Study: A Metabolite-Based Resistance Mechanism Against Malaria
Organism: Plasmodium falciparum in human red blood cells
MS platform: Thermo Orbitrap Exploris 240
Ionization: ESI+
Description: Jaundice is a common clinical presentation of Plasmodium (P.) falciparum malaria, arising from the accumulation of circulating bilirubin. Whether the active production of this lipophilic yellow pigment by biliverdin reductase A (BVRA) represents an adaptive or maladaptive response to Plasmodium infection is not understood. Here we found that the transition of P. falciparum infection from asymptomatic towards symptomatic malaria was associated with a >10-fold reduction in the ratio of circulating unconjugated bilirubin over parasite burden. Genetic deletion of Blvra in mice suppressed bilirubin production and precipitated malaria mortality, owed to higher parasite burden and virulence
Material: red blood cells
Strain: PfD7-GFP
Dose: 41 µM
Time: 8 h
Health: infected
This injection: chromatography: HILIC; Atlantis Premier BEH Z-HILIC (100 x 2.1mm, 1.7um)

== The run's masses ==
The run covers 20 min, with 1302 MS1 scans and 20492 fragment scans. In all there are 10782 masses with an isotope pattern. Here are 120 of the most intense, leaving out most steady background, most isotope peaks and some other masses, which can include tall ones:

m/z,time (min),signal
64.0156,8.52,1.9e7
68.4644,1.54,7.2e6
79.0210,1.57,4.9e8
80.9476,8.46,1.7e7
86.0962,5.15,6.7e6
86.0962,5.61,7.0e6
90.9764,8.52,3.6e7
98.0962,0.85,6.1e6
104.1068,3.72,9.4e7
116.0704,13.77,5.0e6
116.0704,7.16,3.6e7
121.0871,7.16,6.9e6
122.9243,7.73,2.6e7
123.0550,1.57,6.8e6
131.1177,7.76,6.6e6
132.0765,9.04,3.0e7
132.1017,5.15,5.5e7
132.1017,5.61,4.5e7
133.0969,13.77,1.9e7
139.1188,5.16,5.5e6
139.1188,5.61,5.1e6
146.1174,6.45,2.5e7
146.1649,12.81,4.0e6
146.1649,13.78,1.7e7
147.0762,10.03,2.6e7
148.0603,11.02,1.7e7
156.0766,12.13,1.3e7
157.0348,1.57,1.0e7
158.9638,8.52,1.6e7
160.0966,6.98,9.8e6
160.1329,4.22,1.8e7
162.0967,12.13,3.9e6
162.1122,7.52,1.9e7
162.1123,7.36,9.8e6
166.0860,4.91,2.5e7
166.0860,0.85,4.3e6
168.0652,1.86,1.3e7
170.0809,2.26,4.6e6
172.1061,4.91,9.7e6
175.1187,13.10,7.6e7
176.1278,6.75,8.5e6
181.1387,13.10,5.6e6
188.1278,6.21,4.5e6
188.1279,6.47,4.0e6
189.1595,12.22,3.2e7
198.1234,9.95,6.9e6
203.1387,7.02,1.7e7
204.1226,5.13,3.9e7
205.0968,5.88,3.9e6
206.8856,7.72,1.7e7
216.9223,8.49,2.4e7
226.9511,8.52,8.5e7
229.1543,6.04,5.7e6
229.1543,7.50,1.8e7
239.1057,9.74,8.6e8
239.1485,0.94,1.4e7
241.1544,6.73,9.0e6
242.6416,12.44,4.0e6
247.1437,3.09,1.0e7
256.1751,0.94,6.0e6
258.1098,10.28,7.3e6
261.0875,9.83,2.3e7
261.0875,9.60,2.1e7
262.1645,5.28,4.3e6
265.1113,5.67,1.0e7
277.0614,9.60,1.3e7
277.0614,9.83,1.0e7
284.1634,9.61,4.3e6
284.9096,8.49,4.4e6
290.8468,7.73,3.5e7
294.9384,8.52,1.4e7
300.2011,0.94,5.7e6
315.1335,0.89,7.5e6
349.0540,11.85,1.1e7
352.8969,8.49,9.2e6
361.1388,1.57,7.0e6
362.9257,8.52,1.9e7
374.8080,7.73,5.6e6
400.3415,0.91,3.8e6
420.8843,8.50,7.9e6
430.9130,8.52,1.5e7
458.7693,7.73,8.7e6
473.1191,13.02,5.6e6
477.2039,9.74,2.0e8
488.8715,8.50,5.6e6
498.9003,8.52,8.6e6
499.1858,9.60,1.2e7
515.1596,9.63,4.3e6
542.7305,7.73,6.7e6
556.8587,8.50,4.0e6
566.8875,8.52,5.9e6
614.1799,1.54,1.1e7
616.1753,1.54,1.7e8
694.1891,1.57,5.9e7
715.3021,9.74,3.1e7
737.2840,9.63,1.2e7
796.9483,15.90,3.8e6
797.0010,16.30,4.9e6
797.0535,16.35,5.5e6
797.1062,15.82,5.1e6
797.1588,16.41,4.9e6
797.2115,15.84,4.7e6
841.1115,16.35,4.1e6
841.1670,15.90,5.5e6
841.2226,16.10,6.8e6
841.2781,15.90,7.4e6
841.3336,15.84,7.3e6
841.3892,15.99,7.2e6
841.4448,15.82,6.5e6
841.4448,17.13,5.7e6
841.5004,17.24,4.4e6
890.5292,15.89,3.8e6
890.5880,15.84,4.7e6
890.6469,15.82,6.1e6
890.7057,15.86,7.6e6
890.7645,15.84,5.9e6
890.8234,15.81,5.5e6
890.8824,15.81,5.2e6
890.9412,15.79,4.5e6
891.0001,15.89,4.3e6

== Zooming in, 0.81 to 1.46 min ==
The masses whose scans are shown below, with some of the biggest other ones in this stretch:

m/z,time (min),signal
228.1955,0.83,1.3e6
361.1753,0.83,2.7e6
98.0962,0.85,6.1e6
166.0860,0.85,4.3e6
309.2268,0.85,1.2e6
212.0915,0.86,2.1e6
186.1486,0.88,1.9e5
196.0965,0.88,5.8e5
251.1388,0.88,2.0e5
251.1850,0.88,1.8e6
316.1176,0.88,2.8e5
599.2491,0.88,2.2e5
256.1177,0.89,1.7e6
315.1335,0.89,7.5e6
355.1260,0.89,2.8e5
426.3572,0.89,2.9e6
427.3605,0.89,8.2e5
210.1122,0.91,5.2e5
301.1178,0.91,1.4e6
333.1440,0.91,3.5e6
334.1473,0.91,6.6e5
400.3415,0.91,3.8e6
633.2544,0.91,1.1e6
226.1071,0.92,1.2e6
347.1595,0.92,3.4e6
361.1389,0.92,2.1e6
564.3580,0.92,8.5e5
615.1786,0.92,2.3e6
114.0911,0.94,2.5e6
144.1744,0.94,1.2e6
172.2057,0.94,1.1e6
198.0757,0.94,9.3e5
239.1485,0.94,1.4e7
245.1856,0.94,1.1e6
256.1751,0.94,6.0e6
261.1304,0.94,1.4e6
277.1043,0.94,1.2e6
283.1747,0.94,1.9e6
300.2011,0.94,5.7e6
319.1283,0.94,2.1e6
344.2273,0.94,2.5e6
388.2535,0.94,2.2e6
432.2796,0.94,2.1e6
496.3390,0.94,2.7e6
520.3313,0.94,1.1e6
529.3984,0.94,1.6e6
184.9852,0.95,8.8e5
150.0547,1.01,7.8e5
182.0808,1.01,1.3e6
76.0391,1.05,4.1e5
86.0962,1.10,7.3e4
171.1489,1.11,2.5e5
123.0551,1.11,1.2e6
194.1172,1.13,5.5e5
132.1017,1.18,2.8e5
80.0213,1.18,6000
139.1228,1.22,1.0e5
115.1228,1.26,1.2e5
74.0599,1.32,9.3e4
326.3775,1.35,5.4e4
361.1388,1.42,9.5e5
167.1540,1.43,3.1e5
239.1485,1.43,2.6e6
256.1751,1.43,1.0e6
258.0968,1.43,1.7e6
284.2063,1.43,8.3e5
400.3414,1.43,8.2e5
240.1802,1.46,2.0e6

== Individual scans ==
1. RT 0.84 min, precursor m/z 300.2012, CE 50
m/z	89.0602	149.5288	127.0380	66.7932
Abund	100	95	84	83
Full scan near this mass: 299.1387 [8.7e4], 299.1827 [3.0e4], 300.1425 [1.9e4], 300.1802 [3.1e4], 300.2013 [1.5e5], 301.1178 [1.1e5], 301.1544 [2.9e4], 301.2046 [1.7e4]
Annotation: Ion C12H30NO7+, likely [M+NH4]+ of C12H26O7; structure open. This ion alone may not settle the call.
Peaks: 89.0602 = C4H9O2+; 127.0380 = C6H7O3+

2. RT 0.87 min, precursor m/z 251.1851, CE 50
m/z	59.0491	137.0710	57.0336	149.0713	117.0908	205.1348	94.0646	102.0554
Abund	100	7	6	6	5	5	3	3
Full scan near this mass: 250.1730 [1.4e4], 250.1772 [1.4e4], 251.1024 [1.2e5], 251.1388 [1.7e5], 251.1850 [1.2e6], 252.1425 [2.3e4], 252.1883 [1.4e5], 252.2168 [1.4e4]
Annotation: [M+H]+ of C12H26O5; best candidate, uncertain: Tetrapropylene glycol, CC(O)COC(C)COC(C)COC(C)CO. Class: Organooxygen compounds.
Peaks: 57.0336 = C3H5O+; 59.0491 = C3H7O+; 117.0908 = C6H13O2+
Chance of each structure for C12H26O5 [M+H]+: Tetrapropylene glycol, CC(O)COC(C)COC(C)COC(C)CO (51%); CC(O)COCC(C)OC(C)COCC(C)O (7%); 1-[2-[2-(2-hydroxypropoxy)propoxy]propoxy]propan-2-ol, CC(O)COCC(C)OCC(C)OCC(C)O (6%); 3-[3-[3-(3-hydroxypropoxy)propoxy]propoxy]propan-1-ol, OCCCOCCCOCCCOCCCO (4%); other (32%)

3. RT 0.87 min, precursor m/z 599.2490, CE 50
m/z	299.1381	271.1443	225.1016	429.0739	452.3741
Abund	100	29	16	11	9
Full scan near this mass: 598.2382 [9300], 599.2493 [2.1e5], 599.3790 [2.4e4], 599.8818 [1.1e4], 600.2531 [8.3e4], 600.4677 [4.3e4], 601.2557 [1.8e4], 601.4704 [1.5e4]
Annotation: Ion formula probably C33H35N4O7+.
Peaks: 225.1016 = C14H13N2O+; 271.1443 = C16H19N2O2+; 299.1381 = C17H19N2O3+

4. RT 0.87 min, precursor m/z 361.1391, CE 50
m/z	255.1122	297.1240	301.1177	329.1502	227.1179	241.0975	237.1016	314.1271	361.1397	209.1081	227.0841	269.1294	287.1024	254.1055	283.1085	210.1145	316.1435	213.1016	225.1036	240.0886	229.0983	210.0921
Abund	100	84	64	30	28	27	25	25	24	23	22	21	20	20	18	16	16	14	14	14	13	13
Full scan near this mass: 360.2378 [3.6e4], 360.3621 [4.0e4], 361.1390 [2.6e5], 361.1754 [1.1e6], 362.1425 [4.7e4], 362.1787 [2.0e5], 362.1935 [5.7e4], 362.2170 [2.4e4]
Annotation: Ion formula probably C18H21N2O6+. The spectrum may be mixed.
Peaks: 209.1081 = C14H13N2+; 210.0921 = C14H12NO+; 210.1145 = C14H14N2+•; 213.1016 = C13H13N2O+; 227.1179 = C14H15N2O+; 237.1016 = C15H13N2O+; 240.0886 = C14H12N2O2+•; 241.0975 = C14H13N2O2+; 254.1055 = C15H14N2O2+•; 255.1122 = C15H15N2O2+; 283.1085 = C16H15N2O3+ (C2H6O3 lost); 287.1024 = C15H15N2O4+ (C3H6O2 lost); 297.1240 = C17H17N2O3+ (CH2O2 + H2O lost); 301.1177 = C16H17N2O4+ (C2H4O2 lost); 361.1397 = C18H21N2O6+ (precursor)

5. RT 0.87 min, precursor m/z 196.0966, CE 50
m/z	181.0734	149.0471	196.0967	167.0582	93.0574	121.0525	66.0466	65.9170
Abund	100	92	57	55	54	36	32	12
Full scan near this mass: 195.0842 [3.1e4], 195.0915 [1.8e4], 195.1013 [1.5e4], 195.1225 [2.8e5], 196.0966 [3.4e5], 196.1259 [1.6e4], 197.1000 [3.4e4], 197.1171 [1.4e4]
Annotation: Ion C10H14NO3+, likely [M+H]+ of C10H13NO3; structure open. Class: Benzene and substituted derivatives.
Peaks: 93.0574 = C6H7N+•; 121.0525 = C7H7NO+•; 149.0471 = C8H7NO2+•; 167.0582 = C8H9NO3+•; 181.0734 = C9H11NO3+•; 196.0967 = C10H14NO3+ (precursor)
Chance of each structure for C10H13NO3 [M+H]+: Damascenine, CNc1c(OC)cccc1C(=O)OC (22%); other (78%)

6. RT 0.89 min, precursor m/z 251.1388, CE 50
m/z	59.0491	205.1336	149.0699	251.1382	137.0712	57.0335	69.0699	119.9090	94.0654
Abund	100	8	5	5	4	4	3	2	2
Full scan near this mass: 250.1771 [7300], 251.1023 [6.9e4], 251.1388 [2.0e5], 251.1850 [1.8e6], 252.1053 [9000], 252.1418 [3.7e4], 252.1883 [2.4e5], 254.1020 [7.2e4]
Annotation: Ion C13H19N2O3+, likely [M+H]+ of C13H18N2O3; structure open. The spectrum may be mixed.
Peaks: 59.0491 = C3H7O+; 137.0712 = C7H9N2O+; 149.0699 = C8H9N2O+; 205.1336 = C12H17N2O+ (CH2O2 lost); 251.1382 = C13H19N2O3+ (precursor)

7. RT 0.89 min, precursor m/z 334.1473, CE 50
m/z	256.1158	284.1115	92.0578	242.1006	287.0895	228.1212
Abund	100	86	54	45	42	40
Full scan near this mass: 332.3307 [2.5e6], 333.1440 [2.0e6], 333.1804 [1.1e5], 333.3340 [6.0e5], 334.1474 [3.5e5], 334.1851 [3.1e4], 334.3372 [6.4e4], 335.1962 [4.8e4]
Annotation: Ion formula probably C17H21N2O5+. The selected precursor is its M+1 isotope peak.

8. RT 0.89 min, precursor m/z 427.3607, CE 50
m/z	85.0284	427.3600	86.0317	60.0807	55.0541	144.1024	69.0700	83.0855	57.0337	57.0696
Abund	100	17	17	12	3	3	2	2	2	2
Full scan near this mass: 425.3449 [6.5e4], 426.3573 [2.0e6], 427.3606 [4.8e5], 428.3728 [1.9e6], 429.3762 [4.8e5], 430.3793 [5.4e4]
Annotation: Ion formula C25H48NO4+; adduct and structure open. Class: Fatty Acyls. The selected precursor is its M+1 isotope peak.

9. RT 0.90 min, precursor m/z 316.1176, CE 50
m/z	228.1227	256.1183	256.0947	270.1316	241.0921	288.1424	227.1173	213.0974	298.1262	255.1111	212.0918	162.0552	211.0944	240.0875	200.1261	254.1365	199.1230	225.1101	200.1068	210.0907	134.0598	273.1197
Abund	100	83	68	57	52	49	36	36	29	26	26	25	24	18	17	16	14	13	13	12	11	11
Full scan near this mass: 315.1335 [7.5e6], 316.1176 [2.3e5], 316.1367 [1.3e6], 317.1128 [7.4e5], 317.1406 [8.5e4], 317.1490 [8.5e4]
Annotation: Ion formula probably C17H18NO5+. This ion alone may not settle the call. The spectrum may be mixed.

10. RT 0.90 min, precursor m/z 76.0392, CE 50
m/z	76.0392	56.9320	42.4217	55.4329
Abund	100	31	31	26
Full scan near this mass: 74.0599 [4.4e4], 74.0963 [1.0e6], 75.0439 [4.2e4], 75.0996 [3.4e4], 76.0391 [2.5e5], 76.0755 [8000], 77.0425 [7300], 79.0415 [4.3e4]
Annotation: Ion formula probably C2H6NO2+. This scan alone may not settle the call.

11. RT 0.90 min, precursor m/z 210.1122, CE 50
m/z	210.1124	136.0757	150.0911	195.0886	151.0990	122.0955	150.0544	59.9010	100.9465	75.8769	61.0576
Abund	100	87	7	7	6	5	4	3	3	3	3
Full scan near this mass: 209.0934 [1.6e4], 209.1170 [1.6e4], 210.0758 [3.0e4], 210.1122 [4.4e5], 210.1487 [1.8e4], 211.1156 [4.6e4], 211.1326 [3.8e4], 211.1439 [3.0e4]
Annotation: Ion C11H16NO3+, likely [M+H]+ of C11H15NO3; structure open.
Peaks: 122.0955 = C8H12N+ (C3H4O3 lost); 136.0757 = C8H10NO+ (C3H6O2 lost); 150.0544 = C8H8NO2+ (C3H8O lost); 150.0911 = C9H12NO+ (C2H4O2 lost); 210.1124 = C11H16NO3+ (precursor)
Chance of each structure for C11H15NO3 [M+H]+: methyl 2-[4-(dimethylamino)phenyl]-2-hydroxyacetate, COC(=O)C(O)c1ccc(N(C)C)cc1 (10%); other (90%)

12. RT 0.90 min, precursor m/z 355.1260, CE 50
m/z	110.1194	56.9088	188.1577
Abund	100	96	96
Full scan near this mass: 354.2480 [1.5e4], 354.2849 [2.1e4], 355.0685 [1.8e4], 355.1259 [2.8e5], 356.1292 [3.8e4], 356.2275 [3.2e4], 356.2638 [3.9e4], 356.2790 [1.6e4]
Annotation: Ion formula probably C17H20N2NaO5+. This ion alone may not settle the call. Some main peaks are unassigned, so the spectrum may be mixed.

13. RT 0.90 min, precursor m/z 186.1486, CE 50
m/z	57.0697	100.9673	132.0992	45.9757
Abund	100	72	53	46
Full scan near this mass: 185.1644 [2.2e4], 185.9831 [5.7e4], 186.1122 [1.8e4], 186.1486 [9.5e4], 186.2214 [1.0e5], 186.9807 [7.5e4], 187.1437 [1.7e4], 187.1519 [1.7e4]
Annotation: Ion formula C10H20NO2+; adduct and structure open. The spectrum may be mixed.

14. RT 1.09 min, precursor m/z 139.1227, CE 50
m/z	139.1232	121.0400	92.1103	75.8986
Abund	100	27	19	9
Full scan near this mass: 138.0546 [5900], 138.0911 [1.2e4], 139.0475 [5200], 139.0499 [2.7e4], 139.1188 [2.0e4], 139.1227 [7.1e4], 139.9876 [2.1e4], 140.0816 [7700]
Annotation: Ion formula C8H15N2+; adduct and structure open. This scan alone may not settle the call.

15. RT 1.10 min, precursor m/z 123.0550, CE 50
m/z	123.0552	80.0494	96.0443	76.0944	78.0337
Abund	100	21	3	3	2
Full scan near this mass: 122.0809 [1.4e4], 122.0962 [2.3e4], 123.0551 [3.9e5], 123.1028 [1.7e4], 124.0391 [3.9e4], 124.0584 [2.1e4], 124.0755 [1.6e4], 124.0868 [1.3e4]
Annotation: [M+H]+ of C6H6N2O; probably Nicotinamide, NC(=O)c1cccnc1 or a near isomer. Class: Pyridines and derivatives.
Peaks: 78.0337 = C5H4N+ (CH3NO lost); 80.0494 = C5H6N+ (HNCO lost); 96.0443 = C5H6NO+ (HCN lost); 123.0552 = C6H7N2O+ (precursor)
Chance of each structure for C6H6N2O [M+H]+: Nicotinamide, NC(=O)c1cccnc1 (44%); other (56%)

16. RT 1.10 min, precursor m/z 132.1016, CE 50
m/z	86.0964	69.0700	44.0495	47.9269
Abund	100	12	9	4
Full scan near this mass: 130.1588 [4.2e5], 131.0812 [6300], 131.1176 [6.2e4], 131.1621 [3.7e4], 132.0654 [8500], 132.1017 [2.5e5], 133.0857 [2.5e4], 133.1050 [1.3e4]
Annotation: [M+H]+ of C6H13NO2; probably Leucine, CC(C)CC(N)C(=O)O or a near isomer. Class: Carboxylic acids and derivatives.
Peaks: 44.0495 = C2H6N+ (C4H8O2 lost); 69.0700 = C5H9+ (CH5NO2 lost); 86.0964 = C5H12N+ (CH2O2 lost)

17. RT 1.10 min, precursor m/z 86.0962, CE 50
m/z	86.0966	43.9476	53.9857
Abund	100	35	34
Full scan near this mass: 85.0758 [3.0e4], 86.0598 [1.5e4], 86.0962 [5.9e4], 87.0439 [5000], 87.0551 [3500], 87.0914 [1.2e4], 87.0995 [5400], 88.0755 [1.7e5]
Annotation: Ion formula C5H12N+; adduct and structure open. This scan alone may not settle the call.

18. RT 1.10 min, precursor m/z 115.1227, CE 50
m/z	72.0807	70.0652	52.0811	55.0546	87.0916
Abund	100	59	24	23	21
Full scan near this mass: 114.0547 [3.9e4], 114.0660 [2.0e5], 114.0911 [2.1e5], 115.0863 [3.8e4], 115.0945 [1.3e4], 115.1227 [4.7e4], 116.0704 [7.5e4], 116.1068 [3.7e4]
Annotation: Ion C6H15N2+, likely [M+H]+ of C6H14N2; structure open. The spectrum may be mixed.
Peaks: 55.0546 = C4H7+ (C2H8N2 lost); 70.0652 = C4H8N+ (C2H7N lost); 72.0807 = C4H10N+ (C2H5N lost); 87.0916 = C4H11N2+ (C2H4 lost)
Chance of each structure for C6H14N2 [M+H]+: 2,4,5-trimethylimidazolidine, CC1NC(C)C(C)N1 (5%); 2-methyl-1,3-diazepane, CC1NCCCCN1 (4%); N'-ethenylbutane-1,4-diamine, C=CNCCCCN (4%); 2-(aziridin-1-yl)-2-methylpropan-1-amine, CC(C)(CN)N1CC1 (3%); other (84%)

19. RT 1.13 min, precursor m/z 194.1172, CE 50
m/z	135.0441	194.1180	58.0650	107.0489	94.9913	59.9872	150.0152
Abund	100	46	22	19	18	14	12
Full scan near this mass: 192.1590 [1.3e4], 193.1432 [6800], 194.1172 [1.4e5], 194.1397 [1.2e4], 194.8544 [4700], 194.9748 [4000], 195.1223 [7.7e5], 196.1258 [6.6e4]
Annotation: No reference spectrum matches. No confident formula. Neutral losses: C3H9N to 135.0441. By mass alone: 107.0489 C7H7O+, 58.0650 C3H8N+.

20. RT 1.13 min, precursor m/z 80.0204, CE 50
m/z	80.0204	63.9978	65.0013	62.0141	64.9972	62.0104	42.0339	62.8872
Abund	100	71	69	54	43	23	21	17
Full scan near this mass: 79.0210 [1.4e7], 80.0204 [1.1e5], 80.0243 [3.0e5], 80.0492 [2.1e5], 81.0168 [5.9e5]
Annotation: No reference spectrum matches. No confident formula. Neutral losses: H2O to 62.0104. The spectrum may be mixed.

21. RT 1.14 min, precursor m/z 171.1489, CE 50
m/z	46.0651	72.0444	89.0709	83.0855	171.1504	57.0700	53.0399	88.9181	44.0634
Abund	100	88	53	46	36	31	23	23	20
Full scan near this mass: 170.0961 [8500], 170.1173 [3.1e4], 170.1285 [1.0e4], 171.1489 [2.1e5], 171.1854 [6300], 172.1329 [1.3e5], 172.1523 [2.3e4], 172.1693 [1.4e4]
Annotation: [M+H]+ of C9H18N2O, probably 3-Cyclohexyl-1,1-dimethylurea, CN(C)C(=O)NC1CCCCC1. Class: Organic carbonic acids and derivatives.
Peaks: 46.0651 = C2H8N+; 57.0700 = C4H9+; 72.0444 = C3H6NO+ (C6H13N lost); 83.0855 = C6H11+ (C3H8N2O lost); 89.0709 = C3H9N2O+ (C6H10 lost); 171.1504 = C9H19N2O+ (precursor)
Chance of each structure for C9H18N2O [M+H]+: 3-Cyclohexyl-1,1-dimethylurea, CN(C)C(=O)NC1CCCCC1 (88%); other (12%)

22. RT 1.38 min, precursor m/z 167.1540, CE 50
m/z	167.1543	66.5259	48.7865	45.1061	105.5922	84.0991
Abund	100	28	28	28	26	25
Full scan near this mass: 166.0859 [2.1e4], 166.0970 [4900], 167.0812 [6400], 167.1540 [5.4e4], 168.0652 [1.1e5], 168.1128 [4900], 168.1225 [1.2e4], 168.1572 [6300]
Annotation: Ion formula probably C10H19N2+. This scan alone may not settle the call. Some main peaks are unassigned, so the spectrum may be mixed.

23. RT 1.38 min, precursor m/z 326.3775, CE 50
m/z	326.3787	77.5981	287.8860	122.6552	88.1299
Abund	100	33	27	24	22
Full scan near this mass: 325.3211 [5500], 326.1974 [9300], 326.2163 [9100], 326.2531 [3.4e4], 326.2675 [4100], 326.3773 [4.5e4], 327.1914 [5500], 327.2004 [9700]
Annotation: Ion formula C22H48N+; adduct and structure open. This scan alone may not settle the call. The spectrum may be mixed.

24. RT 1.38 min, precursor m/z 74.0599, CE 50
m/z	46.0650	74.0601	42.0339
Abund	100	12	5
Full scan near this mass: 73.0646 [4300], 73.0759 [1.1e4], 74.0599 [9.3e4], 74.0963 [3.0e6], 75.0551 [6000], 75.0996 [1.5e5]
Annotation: Ion C3H8NO+, likely [M+H]+ of C3H7NO; structure open. This scan alone may not settle the call. The spectrum may be mixed.
Peaks: 42.0339 = C2H4N+ (CH4O lost); 46.0650 = C2H8N+ (CO lost); 74.0601 = C3H8NO+ (precursor)
Chance of each structure for C3H7NO [M+H]+: N-Methylacetamide, CNC(C)=O (31%); Aminoacetone, CC(=O)CN (7%); Acetone oxime, CC(C)=NO (4%); other (58%)

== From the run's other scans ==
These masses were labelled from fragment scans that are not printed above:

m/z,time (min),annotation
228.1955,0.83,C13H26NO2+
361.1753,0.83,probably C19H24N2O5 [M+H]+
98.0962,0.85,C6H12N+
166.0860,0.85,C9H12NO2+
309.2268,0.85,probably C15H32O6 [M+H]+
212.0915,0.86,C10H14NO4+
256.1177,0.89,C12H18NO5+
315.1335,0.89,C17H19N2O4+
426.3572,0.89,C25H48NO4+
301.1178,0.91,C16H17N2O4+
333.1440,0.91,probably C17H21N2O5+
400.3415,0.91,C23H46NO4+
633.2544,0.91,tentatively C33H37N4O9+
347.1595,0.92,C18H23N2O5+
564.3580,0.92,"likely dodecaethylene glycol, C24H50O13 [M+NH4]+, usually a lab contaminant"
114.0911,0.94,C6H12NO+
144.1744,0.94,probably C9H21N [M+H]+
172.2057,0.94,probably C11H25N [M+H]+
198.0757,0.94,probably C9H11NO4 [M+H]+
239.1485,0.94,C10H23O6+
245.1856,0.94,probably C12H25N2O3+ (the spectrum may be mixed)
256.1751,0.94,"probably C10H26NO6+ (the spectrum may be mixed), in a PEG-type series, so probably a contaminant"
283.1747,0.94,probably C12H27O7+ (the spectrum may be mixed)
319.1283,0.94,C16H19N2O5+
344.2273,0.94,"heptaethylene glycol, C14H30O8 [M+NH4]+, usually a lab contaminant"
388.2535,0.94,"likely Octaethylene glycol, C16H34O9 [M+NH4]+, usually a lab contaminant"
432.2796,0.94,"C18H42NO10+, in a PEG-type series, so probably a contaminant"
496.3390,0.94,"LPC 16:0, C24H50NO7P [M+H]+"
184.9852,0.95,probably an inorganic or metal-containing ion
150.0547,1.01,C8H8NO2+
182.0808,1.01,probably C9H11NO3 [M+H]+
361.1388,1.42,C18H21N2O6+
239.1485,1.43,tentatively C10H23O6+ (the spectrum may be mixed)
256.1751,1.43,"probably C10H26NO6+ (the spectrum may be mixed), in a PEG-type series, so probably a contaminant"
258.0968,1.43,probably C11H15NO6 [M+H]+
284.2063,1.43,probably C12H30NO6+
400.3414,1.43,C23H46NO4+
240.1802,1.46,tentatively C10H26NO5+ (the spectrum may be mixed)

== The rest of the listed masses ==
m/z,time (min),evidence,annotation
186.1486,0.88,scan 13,probably C10H20NO2+ (the spectrum may be mixed)
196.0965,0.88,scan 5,probably C10H13NO3 [M+H]+
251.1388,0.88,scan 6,probably C13H18N2O3 [M+H]+ (the spectrum may be mixed)
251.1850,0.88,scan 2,"tentatively Tetrapropylene glycol, C12H26O5 [M+H]+, usually a lab contaminant"
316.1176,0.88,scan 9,tentatively C17H18NO5+ (the spectrum may be mixed)
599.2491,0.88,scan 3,tentatively C33H35N4O7+
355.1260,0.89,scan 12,tentatively C17H20N2NaO5+ (the spectrum may be mixed)
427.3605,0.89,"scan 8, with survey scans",probably an isotope peak of 426.3572
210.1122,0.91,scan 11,probably C11H15NO3 [M+H]+
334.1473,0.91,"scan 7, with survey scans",probably an isotope peak of 333.1440
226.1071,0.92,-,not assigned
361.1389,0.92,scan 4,tentatively C18H21N2O6+ (the spectrum may be mixed)
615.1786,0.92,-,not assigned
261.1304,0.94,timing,probably [M+Na]+ of the molecule that gives 239.1485 (C10H22O6)
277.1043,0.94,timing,probably [M+K]+ of the molecule that gives 239.1485 (C10H22O6)
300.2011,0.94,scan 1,"probably C12H26O7 [M+NH4]+, in a PEG-type series, so probably a contaminant"
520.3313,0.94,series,"probably a PEG-type polymer or detergent, one of a series 44.026 Da apart in neutral mass"
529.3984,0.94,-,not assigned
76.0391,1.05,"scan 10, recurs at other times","tentatively C2H6NO2+ (perhaps background, or a peak's tail)"
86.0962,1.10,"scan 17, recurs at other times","probably C5H12N+ (perhaps background, or a peak's tail)"
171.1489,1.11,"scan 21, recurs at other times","likely 3-Cyclohexyl-1,1-dimethylurea, C9H18N2O [M+H]+ (perhaps background, or a peak's tail)"
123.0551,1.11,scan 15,"likely Nicotinamide or an isomer, C6H6N2O [M+H]+"
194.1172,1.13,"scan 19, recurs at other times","not assigned (perhaps background, or a peak's tail)"
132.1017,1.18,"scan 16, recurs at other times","likely Leucine or an isomer, C6H13NO2 [M+H]+ (perhaps background, or a peak's tail)"
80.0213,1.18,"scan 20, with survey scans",probably an isotope peak of 79.0222
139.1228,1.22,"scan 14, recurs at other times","probably C8H15N2+ (perhaps background, or a peak's tail)"
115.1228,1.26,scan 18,probably C6H14N2 [M+H]+ (the spectrum may be mixed)
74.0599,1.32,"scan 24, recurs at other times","probably C3H7NO [M+H]+ (the spectrum may be mixed) (perhaps background, or a peak's tail)"
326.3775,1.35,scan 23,probably C22H48N+ (the spectrum may be mixed)
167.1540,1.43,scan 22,tentatively C10H19N2+ (the spectrum may be mixed)

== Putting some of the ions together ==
- At 0.94 min, 3 masses probably come from one molecule, C10H22O6: 239.1485 [M+H]+, 261.1304 [M+Na]+ and 277.1043 [M+K]+.